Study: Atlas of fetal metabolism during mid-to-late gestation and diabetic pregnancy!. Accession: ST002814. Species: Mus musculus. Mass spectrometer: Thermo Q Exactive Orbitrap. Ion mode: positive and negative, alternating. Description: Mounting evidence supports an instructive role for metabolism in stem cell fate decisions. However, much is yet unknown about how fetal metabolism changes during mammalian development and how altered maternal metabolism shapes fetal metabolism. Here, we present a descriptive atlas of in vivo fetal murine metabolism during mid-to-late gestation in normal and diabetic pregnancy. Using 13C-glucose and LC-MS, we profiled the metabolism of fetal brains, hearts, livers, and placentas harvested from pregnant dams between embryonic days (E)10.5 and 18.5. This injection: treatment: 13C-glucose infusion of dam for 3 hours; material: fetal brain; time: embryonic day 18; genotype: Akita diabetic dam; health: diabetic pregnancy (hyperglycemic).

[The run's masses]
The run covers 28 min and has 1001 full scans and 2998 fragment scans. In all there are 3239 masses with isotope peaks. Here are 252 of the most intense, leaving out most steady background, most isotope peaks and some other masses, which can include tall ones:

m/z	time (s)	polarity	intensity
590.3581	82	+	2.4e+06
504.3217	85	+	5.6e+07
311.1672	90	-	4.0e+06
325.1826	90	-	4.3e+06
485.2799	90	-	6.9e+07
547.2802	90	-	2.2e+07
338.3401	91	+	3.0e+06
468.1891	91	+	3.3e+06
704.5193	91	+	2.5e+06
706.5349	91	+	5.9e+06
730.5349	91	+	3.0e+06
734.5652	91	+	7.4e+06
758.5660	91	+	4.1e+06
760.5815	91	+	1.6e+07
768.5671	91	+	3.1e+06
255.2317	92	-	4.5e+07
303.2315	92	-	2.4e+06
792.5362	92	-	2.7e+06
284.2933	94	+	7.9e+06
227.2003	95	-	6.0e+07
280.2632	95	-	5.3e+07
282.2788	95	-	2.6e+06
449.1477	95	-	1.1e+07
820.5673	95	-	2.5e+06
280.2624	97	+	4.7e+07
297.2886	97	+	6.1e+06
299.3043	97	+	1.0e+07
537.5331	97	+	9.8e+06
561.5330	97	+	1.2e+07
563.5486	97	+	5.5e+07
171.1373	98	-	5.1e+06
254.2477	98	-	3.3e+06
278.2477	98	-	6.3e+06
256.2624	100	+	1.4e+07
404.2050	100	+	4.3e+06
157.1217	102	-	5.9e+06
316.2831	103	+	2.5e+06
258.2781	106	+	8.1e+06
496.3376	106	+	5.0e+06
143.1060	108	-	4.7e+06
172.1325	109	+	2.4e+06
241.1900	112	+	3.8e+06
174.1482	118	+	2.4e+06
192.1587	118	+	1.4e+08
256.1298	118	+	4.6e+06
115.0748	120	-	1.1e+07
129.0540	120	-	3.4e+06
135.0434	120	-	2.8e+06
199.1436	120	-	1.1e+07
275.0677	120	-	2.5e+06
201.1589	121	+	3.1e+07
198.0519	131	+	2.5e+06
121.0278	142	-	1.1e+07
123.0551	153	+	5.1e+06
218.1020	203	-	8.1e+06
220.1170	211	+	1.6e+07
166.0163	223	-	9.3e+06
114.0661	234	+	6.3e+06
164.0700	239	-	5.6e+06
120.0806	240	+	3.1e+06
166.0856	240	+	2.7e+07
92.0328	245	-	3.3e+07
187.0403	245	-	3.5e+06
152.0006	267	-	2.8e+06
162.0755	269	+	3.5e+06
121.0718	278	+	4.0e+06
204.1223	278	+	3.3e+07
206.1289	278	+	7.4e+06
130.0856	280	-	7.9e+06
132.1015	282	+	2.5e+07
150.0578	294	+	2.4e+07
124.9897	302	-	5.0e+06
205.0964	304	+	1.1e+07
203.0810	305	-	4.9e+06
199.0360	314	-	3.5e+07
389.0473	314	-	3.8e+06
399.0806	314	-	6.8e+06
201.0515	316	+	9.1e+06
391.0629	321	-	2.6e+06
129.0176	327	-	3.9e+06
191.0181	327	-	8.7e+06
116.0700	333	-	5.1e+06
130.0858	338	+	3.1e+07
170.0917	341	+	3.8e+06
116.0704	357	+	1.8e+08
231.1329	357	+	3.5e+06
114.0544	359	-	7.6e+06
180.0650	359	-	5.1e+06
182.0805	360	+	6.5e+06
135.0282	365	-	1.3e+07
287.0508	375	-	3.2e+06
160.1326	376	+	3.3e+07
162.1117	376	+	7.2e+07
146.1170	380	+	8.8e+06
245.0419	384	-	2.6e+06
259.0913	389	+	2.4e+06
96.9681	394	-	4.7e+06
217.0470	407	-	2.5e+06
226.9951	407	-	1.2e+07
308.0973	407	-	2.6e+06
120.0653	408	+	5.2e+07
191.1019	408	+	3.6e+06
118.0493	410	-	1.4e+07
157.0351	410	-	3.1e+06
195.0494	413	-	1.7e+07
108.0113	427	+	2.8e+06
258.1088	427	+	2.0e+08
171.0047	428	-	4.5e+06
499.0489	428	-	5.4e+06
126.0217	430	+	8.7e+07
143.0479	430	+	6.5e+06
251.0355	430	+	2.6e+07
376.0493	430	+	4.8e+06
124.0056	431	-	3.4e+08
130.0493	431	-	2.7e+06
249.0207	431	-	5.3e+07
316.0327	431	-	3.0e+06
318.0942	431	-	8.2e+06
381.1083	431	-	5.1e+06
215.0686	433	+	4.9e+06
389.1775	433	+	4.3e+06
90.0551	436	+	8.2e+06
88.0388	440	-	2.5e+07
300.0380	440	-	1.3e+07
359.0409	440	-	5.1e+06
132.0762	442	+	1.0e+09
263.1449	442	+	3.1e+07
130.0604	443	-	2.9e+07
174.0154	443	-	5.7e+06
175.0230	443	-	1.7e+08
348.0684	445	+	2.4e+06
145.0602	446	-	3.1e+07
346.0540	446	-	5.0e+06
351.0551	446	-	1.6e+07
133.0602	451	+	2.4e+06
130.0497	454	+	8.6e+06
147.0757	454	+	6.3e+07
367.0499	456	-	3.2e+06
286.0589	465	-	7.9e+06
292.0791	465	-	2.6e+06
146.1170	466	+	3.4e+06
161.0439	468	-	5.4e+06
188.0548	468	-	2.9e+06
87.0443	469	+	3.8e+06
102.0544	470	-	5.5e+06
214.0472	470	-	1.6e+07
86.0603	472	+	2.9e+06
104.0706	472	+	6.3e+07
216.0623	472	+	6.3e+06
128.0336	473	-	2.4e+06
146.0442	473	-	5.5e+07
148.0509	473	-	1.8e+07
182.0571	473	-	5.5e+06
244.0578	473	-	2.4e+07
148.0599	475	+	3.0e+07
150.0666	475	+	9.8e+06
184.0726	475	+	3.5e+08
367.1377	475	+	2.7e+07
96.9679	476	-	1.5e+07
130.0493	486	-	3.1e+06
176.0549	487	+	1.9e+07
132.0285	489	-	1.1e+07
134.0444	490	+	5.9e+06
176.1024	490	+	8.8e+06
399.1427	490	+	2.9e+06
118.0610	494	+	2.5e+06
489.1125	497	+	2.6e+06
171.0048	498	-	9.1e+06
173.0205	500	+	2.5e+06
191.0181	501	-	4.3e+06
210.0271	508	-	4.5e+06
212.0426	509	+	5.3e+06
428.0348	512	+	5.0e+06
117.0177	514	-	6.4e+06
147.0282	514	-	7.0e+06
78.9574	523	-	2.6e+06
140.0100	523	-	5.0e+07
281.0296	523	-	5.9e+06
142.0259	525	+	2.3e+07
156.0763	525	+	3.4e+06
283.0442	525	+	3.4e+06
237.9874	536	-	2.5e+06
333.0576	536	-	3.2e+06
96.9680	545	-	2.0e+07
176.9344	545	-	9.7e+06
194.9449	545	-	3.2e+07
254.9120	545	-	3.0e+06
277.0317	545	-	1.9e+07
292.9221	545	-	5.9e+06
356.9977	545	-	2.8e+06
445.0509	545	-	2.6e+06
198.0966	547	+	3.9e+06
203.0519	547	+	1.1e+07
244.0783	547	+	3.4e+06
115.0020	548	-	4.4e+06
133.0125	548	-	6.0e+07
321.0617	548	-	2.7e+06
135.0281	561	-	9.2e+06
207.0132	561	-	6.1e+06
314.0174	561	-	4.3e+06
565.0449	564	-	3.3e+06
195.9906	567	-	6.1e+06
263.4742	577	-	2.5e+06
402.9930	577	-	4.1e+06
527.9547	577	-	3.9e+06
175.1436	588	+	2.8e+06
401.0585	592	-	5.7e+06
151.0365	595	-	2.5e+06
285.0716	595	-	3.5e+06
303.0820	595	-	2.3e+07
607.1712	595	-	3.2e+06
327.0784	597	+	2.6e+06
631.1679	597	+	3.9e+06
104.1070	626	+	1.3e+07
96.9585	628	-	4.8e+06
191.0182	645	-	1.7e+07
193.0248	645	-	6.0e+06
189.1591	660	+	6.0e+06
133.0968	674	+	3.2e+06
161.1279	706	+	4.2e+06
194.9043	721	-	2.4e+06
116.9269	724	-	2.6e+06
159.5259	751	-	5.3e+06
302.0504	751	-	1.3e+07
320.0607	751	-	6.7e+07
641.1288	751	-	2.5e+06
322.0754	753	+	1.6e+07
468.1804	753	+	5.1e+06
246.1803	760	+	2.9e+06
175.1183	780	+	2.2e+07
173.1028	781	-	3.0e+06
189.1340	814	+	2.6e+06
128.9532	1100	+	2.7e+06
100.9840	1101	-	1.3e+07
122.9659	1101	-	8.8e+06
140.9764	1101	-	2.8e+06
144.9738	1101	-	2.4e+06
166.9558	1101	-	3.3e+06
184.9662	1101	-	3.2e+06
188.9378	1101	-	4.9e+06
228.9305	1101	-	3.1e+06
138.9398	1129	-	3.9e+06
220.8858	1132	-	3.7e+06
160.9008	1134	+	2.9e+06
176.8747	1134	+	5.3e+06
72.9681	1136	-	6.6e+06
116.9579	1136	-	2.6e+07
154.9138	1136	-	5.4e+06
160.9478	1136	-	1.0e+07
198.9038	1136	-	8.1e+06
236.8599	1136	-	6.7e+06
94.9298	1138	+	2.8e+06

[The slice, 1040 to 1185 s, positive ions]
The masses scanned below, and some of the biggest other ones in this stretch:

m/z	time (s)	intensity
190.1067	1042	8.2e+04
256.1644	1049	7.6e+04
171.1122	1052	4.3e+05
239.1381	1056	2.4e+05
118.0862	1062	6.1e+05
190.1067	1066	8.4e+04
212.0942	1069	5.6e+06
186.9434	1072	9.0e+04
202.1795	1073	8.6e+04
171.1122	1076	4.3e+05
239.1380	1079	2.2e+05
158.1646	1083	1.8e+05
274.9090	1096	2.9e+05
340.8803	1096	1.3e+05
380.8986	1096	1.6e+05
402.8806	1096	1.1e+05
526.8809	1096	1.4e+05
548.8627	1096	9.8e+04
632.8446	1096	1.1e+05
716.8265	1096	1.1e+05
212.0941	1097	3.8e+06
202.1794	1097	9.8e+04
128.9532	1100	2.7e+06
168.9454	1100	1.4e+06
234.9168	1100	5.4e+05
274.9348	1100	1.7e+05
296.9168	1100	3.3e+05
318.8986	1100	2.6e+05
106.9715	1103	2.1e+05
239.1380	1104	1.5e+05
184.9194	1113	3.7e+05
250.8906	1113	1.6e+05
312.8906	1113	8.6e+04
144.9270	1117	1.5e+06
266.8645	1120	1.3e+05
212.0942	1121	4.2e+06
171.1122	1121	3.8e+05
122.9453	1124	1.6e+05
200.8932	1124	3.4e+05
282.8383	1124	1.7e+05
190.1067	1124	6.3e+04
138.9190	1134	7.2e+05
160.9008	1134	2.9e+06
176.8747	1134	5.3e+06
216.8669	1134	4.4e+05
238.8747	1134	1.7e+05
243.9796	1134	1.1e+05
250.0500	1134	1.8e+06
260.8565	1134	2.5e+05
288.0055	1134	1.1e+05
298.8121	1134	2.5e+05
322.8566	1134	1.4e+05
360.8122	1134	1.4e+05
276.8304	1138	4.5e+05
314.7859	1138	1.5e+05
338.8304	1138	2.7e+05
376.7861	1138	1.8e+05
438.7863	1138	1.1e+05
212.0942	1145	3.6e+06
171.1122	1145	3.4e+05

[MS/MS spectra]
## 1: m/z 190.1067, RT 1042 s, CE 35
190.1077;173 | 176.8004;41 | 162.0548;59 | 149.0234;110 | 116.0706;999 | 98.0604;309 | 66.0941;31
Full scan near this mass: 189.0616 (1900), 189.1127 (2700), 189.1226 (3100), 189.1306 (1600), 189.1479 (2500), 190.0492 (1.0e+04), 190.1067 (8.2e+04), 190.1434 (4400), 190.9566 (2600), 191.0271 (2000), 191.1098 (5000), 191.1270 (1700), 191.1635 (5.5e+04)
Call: Assigned ions: 116.0706 C5H10NO2+, 98.0604 C5H8NO+. The ion is C8H16NO4+. Confidence 1.00. Class: Carboxylic acids and derivatives.

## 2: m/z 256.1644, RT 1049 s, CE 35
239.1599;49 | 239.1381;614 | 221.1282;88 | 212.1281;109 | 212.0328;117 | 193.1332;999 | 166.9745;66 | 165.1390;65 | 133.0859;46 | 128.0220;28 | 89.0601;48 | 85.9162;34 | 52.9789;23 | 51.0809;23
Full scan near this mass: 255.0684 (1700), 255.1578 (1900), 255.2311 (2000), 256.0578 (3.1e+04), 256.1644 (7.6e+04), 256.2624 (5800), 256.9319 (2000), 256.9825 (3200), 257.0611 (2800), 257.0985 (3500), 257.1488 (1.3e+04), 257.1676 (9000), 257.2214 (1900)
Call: C12H22N3O3+; most likely C12H18N2O3 as [M+NH4]+. No structure assigned. Confidence 0.94.

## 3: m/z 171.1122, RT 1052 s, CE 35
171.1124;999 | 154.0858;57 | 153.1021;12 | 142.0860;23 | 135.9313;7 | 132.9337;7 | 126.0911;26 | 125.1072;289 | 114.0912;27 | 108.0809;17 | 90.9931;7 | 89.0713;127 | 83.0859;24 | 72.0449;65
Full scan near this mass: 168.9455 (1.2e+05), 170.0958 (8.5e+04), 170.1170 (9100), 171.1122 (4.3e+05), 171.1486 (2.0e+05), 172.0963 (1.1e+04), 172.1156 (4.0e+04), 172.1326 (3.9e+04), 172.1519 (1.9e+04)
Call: The ion is C8H15N2O2+. Confidence 0.99.
Chance of each structure for C8H14N2O2 [M+H]+:
1,5-diazecane-2,6-dione, O=C1CCCCNC(=O)CCN1 (0.10)
something else (0.90)

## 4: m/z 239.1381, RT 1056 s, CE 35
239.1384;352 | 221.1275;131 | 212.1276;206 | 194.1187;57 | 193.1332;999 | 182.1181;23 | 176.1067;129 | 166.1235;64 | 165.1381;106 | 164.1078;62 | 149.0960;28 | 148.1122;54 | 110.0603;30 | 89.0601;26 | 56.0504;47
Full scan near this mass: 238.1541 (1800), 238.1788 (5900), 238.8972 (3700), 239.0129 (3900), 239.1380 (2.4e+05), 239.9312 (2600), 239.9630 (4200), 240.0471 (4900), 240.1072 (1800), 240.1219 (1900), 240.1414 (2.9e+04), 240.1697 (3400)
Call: The ion is C12H19N2O3+. Confidence 0.98. Class: Carboxylic acids and derivatives.
Chance of each structure for C12H18N2O3 [M+H]+:
O=C(O)C1C2CNCC(C2)C2CCCC(=O)N21 (0.04)
2-amino-6-(2-formyl-5-methylpyrrol-1-yl)hexanoic acid, Cc1ccc(C=O)n1CCCCC(N)C(=O)O (in silico) (0.04)
O=C(O)C1CC2(CN1)CC1(CCCC1)NC2=O (0.03)
something else (0.89)

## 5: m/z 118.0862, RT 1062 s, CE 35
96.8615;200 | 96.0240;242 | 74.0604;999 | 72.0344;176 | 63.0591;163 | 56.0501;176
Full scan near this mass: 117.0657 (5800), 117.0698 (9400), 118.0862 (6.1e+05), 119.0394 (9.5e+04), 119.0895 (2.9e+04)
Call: Best ion formula, uncertain: C5H12NO2+. Confidence 0.72.

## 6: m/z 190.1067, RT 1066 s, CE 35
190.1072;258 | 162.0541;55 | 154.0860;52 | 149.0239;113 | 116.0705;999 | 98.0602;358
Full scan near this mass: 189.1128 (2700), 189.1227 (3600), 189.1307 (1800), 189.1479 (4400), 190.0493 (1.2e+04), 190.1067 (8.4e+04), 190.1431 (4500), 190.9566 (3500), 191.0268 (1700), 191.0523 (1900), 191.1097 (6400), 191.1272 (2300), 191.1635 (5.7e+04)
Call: Assigned ions: 116.0705 C5H10NO2+, 98.0602 C5H8NO+. The ion is C8H16NO4+. Confidence 1.00. Class: Carboxylic acids and derivatives.

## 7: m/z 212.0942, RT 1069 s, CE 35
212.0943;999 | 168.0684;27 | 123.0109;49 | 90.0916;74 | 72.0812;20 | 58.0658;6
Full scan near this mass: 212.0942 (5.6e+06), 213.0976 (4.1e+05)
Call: The ion is C7H18NO4S+. Confidence 1.00. Class: Organic sulfonic acids and derivatives.

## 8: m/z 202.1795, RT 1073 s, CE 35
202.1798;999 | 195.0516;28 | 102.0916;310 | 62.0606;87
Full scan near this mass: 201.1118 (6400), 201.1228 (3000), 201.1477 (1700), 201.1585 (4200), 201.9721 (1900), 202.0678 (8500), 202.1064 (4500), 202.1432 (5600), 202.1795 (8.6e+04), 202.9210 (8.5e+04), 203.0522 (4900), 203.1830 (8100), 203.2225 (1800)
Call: The ion is C11H24NO2+. Confidence 0.98.
Chance of each structure for C11H23NO2 [M+H]+:
4-Hydroxy-1-(2-hydroxyethyl)-2,2,6,6-tetramethylpiperidine, CC1(C)CC(O)CC(C)(C)N1CCO (0.46)
something else (0.54)

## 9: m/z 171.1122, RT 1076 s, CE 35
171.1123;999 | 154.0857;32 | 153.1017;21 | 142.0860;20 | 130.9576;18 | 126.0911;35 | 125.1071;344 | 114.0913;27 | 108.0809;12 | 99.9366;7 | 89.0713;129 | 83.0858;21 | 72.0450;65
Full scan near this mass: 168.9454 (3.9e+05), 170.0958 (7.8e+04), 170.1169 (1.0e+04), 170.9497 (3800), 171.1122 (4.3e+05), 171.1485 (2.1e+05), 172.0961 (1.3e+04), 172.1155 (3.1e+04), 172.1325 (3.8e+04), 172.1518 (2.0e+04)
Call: Peaks explained: 125.1071 C7H13N2+, 89.0713 C3H9N2O+, 72.0450 C3H6NO+. The ion is C8H15N2O2+. Confidence 0.99.
Chance of each structure for C8H14N2O2 [M+H]+:
1,5-diazecane-2,6-dione, O=C1CCCCNC(=O)CCN1 (0.10)
something else (0.90)

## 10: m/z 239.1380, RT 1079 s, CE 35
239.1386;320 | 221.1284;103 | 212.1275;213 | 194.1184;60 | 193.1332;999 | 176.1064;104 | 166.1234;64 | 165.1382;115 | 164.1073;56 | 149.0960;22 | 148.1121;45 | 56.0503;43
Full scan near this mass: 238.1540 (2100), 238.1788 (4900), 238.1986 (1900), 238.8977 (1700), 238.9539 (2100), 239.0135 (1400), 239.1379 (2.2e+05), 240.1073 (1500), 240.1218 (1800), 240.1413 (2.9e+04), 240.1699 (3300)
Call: The ion is C12H19N2O3+. Confidence 0.98. Class: Carboxylic acids and derivatives.
Chance of each structure for C12H18N2O3 [M+H]+:
O=C(O)C1C2CNCC(C2)C2CCCC(=O)N21 (0.04)
2-amino-6-(2-formyl-5-methylpyrrol-1-yl)hexanoic acid, Cc1ccc(C=O)n1CCCCC(N)C(=O)O (in silico) (0.04)
O=C(O)C1CC2(CN1)CC1(CCCC1)NC2=O (0.03)
something else (0.89)

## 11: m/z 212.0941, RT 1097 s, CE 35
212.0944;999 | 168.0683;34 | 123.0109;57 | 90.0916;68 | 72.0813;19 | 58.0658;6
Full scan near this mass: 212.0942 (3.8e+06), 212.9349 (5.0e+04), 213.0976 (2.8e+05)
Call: Fragments: 168.0683 C5H14NO3S+, 123.0109 C3H7O3S+, 90.0916 C4H12NO+, 72.0813 C4H10N+, 58.0658 C3H8N+. The ion is C7H18NO4S+. Confidence 1.00. Class: Organic sulfonic acids and derivatives.

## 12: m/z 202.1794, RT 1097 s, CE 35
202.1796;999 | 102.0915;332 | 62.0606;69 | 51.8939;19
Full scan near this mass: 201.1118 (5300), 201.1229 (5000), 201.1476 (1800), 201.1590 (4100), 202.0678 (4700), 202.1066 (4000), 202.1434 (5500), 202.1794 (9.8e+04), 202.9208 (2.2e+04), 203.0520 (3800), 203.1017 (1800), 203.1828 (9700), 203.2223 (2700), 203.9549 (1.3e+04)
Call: Assigned product ions: 102.0915 C5H12NO+, 62.0606 C2H8NO+. The ion is C11H24NO2+. Confidence 0.98.
Chance of each structure for C11H23NO2 [M+H]+:
4-Hydroxy-1-(2-hydroxyethyl)-2,2,6,6-tetramethylpiperidine, CC1(C)CC(O)CC(C)(C)N1CCO (0.24)
something else (0.76)

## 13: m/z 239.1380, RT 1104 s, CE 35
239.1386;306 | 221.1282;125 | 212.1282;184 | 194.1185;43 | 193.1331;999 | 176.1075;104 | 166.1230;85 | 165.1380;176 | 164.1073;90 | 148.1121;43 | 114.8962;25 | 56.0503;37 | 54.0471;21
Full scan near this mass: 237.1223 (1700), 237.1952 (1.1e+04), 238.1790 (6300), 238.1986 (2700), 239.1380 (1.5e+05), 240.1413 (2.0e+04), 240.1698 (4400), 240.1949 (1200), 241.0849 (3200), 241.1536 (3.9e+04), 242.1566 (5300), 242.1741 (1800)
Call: Assigned ions: 212.1282 C11H18NO3+, 193.1331 C11H17N2O+. The ion is C12H19N2O3+. Confidence 0.98. Class: Carboxylic acids and derivatives.
Chance of each structure for C12H18N2O3 [M+H]+:
O=C(O)C1C2CNCC(C2)C2CCCC(=O)N21 (0.04)
2-amino-6-(2-formyl-5-methylpyrrol-1-yl)hexanoic acid, Cc1ccc(C=O)n1CCCCC(N)C(=O)O (in silico) (0.04)
O=C(O)C1CC2(CN1)CC1(CCCC1)NC2=O (0.03)
something else (0.89)

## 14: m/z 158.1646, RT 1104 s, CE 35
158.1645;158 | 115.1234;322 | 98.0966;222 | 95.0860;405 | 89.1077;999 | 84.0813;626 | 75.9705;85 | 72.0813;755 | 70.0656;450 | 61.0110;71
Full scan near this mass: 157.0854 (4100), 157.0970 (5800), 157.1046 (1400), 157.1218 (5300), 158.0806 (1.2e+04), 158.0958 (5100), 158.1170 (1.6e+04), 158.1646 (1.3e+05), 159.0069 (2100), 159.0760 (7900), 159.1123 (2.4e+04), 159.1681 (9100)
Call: C8H20N3+; most likely C8H19N3 as [M+H]+. No structure assigned. Confidence 0.95. Class: Organonitrogen compounds.
Chance of each structure for C8H19N3 [M+H]+:
NCC=CCNCCCCN (in silico) (0.15)
CNCCCNCC=CCN (in silico) (0.03)
something else (0.82)

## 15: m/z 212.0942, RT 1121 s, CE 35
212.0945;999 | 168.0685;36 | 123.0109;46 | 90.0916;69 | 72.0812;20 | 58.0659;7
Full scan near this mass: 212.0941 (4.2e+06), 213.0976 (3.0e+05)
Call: The ion is C7H18NO4S+. Confidence 1.00. Class: Organic sulfonic acids and derivatives.

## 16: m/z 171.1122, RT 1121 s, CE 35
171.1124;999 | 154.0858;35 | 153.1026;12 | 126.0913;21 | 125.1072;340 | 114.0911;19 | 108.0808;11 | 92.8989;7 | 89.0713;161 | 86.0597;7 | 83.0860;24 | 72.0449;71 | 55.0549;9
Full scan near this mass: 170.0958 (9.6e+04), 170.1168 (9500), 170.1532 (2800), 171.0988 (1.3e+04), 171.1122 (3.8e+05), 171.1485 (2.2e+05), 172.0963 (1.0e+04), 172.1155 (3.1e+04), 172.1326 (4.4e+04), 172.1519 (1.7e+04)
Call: The ion is C8H15N2O2+. Confidence 0.99.
Chance of each structure for C8H14N2O2 [M+H]+:
1,5-diazecane-2,6-dione, O=C1CCCCNC(=O)CCN1 (0.10)
something else (0.90)

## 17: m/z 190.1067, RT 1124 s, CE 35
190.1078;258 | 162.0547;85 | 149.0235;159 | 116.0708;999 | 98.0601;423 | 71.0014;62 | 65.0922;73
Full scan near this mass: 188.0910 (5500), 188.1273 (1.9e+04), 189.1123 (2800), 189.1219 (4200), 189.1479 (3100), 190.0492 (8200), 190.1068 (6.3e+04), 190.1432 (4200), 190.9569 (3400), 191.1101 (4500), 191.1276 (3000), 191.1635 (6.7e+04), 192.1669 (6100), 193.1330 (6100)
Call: The ion is C8H16NO4+. Confidence 1.00. Class: Carboxylic acids and derivatives.

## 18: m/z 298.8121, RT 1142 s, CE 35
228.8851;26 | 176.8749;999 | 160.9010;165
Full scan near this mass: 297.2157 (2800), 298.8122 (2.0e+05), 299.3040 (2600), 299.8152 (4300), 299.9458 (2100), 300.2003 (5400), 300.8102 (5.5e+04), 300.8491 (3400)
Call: Likely inorganic or metal-containing ion. Confidence 0.80.

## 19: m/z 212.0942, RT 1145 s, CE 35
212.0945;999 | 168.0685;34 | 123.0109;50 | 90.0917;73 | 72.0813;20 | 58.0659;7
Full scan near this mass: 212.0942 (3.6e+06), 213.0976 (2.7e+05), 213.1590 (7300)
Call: The ion is C7H18NO4S+. Confidence 1.00. Class: Organic sulfonic acids and derivatives.

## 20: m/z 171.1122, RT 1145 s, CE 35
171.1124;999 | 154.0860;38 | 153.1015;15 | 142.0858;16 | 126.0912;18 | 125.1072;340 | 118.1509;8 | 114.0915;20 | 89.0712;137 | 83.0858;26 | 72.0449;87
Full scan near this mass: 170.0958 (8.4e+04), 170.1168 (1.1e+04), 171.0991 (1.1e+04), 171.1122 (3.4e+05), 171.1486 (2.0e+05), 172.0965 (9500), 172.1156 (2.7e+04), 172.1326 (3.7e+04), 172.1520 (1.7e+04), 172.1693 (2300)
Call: Fragments: 125.1072 C7H13N2+, 89.0712 C3H9N2O+, 72.0449 C3H6NO+. The ion is C8H15N2O2+. Confidence 0.99.
Chance of each structure for C8H14N2O2 [M+H]+:
1,5-diazecane-2,6-dione, O=C1CCCCNC(=O)CCN1 (0.10)
something else (0.90)

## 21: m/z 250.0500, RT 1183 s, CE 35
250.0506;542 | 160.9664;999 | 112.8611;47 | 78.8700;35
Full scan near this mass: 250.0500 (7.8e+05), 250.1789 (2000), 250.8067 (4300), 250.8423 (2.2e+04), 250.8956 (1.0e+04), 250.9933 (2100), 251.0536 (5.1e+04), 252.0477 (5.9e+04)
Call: The ion is C7H17KNO4S+. Another ion of the same compound would help confirm this. Confidence 0.96.

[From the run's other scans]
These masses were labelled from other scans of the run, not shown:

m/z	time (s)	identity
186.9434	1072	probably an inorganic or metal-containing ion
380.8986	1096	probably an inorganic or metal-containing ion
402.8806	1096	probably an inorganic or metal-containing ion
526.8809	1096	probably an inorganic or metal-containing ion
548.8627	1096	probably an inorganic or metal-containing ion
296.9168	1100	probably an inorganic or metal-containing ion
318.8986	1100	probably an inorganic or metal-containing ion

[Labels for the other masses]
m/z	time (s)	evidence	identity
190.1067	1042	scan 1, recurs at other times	C8H16NO4+ (perhaps background, or a peak's tail)
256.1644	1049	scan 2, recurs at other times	probably C12H18N2O3 [M+NH4]+ (perhaps background, or a peak's tail)
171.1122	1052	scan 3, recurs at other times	C8H15N2O2+ (perhaps background, or a peak's tail)
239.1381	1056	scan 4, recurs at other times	C12H19N2O3+ (perhaps background, or a peak's tail)
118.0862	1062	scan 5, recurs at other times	tentatively C5H12NO2+ (perhaps background, or a peak's tail)
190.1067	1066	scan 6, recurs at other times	C8H16NO4+ (perhaps background, or a peak's tail)
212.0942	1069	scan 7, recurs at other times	C7H18NO4S+ (perhaps background, or a peak's tail)
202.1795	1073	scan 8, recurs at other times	C11H24NO2+ (perhaps background, or a peak's tail)
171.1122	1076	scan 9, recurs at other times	C8H15N2O2+ (perhaps background, or a peak's tail)
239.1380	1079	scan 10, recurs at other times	C12H19N2O3+ (perhaps background, or a peak's tail)
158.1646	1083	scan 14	probably C8H19N3 [M+H]+
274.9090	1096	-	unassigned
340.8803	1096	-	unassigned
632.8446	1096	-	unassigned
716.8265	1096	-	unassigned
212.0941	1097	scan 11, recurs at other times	C7H18NO4S+ (perhaps background, or a peak's tail)
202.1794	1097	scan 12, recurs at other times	C11H24NO2+ (perhaps background, or a peak's tail)
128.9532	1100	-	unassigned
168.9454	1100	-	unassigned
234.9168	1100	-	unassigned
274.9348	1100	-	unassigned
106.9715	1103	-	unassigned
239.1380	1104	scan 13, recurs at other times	C12H19N2O3+ (perhaps background, or a peak's tail)
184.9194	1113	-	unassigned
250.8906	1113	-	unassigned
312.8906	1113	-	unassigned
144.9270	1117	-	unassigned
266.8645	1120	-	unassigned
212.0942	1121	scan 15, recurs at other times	C7H18NO4S+ (perhaps background, or a peak's tail)
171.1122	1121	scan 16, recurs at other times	C8H15N2O2+ (perhaps background, or a peak's tail)
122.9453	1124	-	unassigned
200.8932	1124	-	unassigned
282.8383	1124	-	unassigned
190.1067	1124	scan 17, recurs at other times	C8H16NO4+ (perhaps background, or a peak's tail)
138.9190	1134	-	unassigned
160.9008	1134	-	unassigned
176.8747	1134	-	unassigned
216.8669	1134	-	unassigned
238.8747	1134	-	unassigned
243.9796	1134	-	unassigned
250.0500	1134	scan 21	probably C7H17KNO4S+
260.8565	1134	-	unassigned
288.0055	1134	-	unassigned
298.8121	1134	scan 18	probably an inorganic or metal-containing ion
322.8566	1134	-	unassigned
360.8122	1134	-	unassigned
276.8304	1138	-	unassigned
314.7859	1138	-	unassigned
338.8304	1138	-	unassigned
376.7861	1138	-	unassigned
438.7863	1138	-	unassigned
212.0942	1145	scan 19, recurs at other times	C7H18NO4S+ (perhaps background, or a peak's tail)
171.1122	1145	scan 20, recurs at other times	C8H15N2O2+ (perhaps background, or a peak's tail)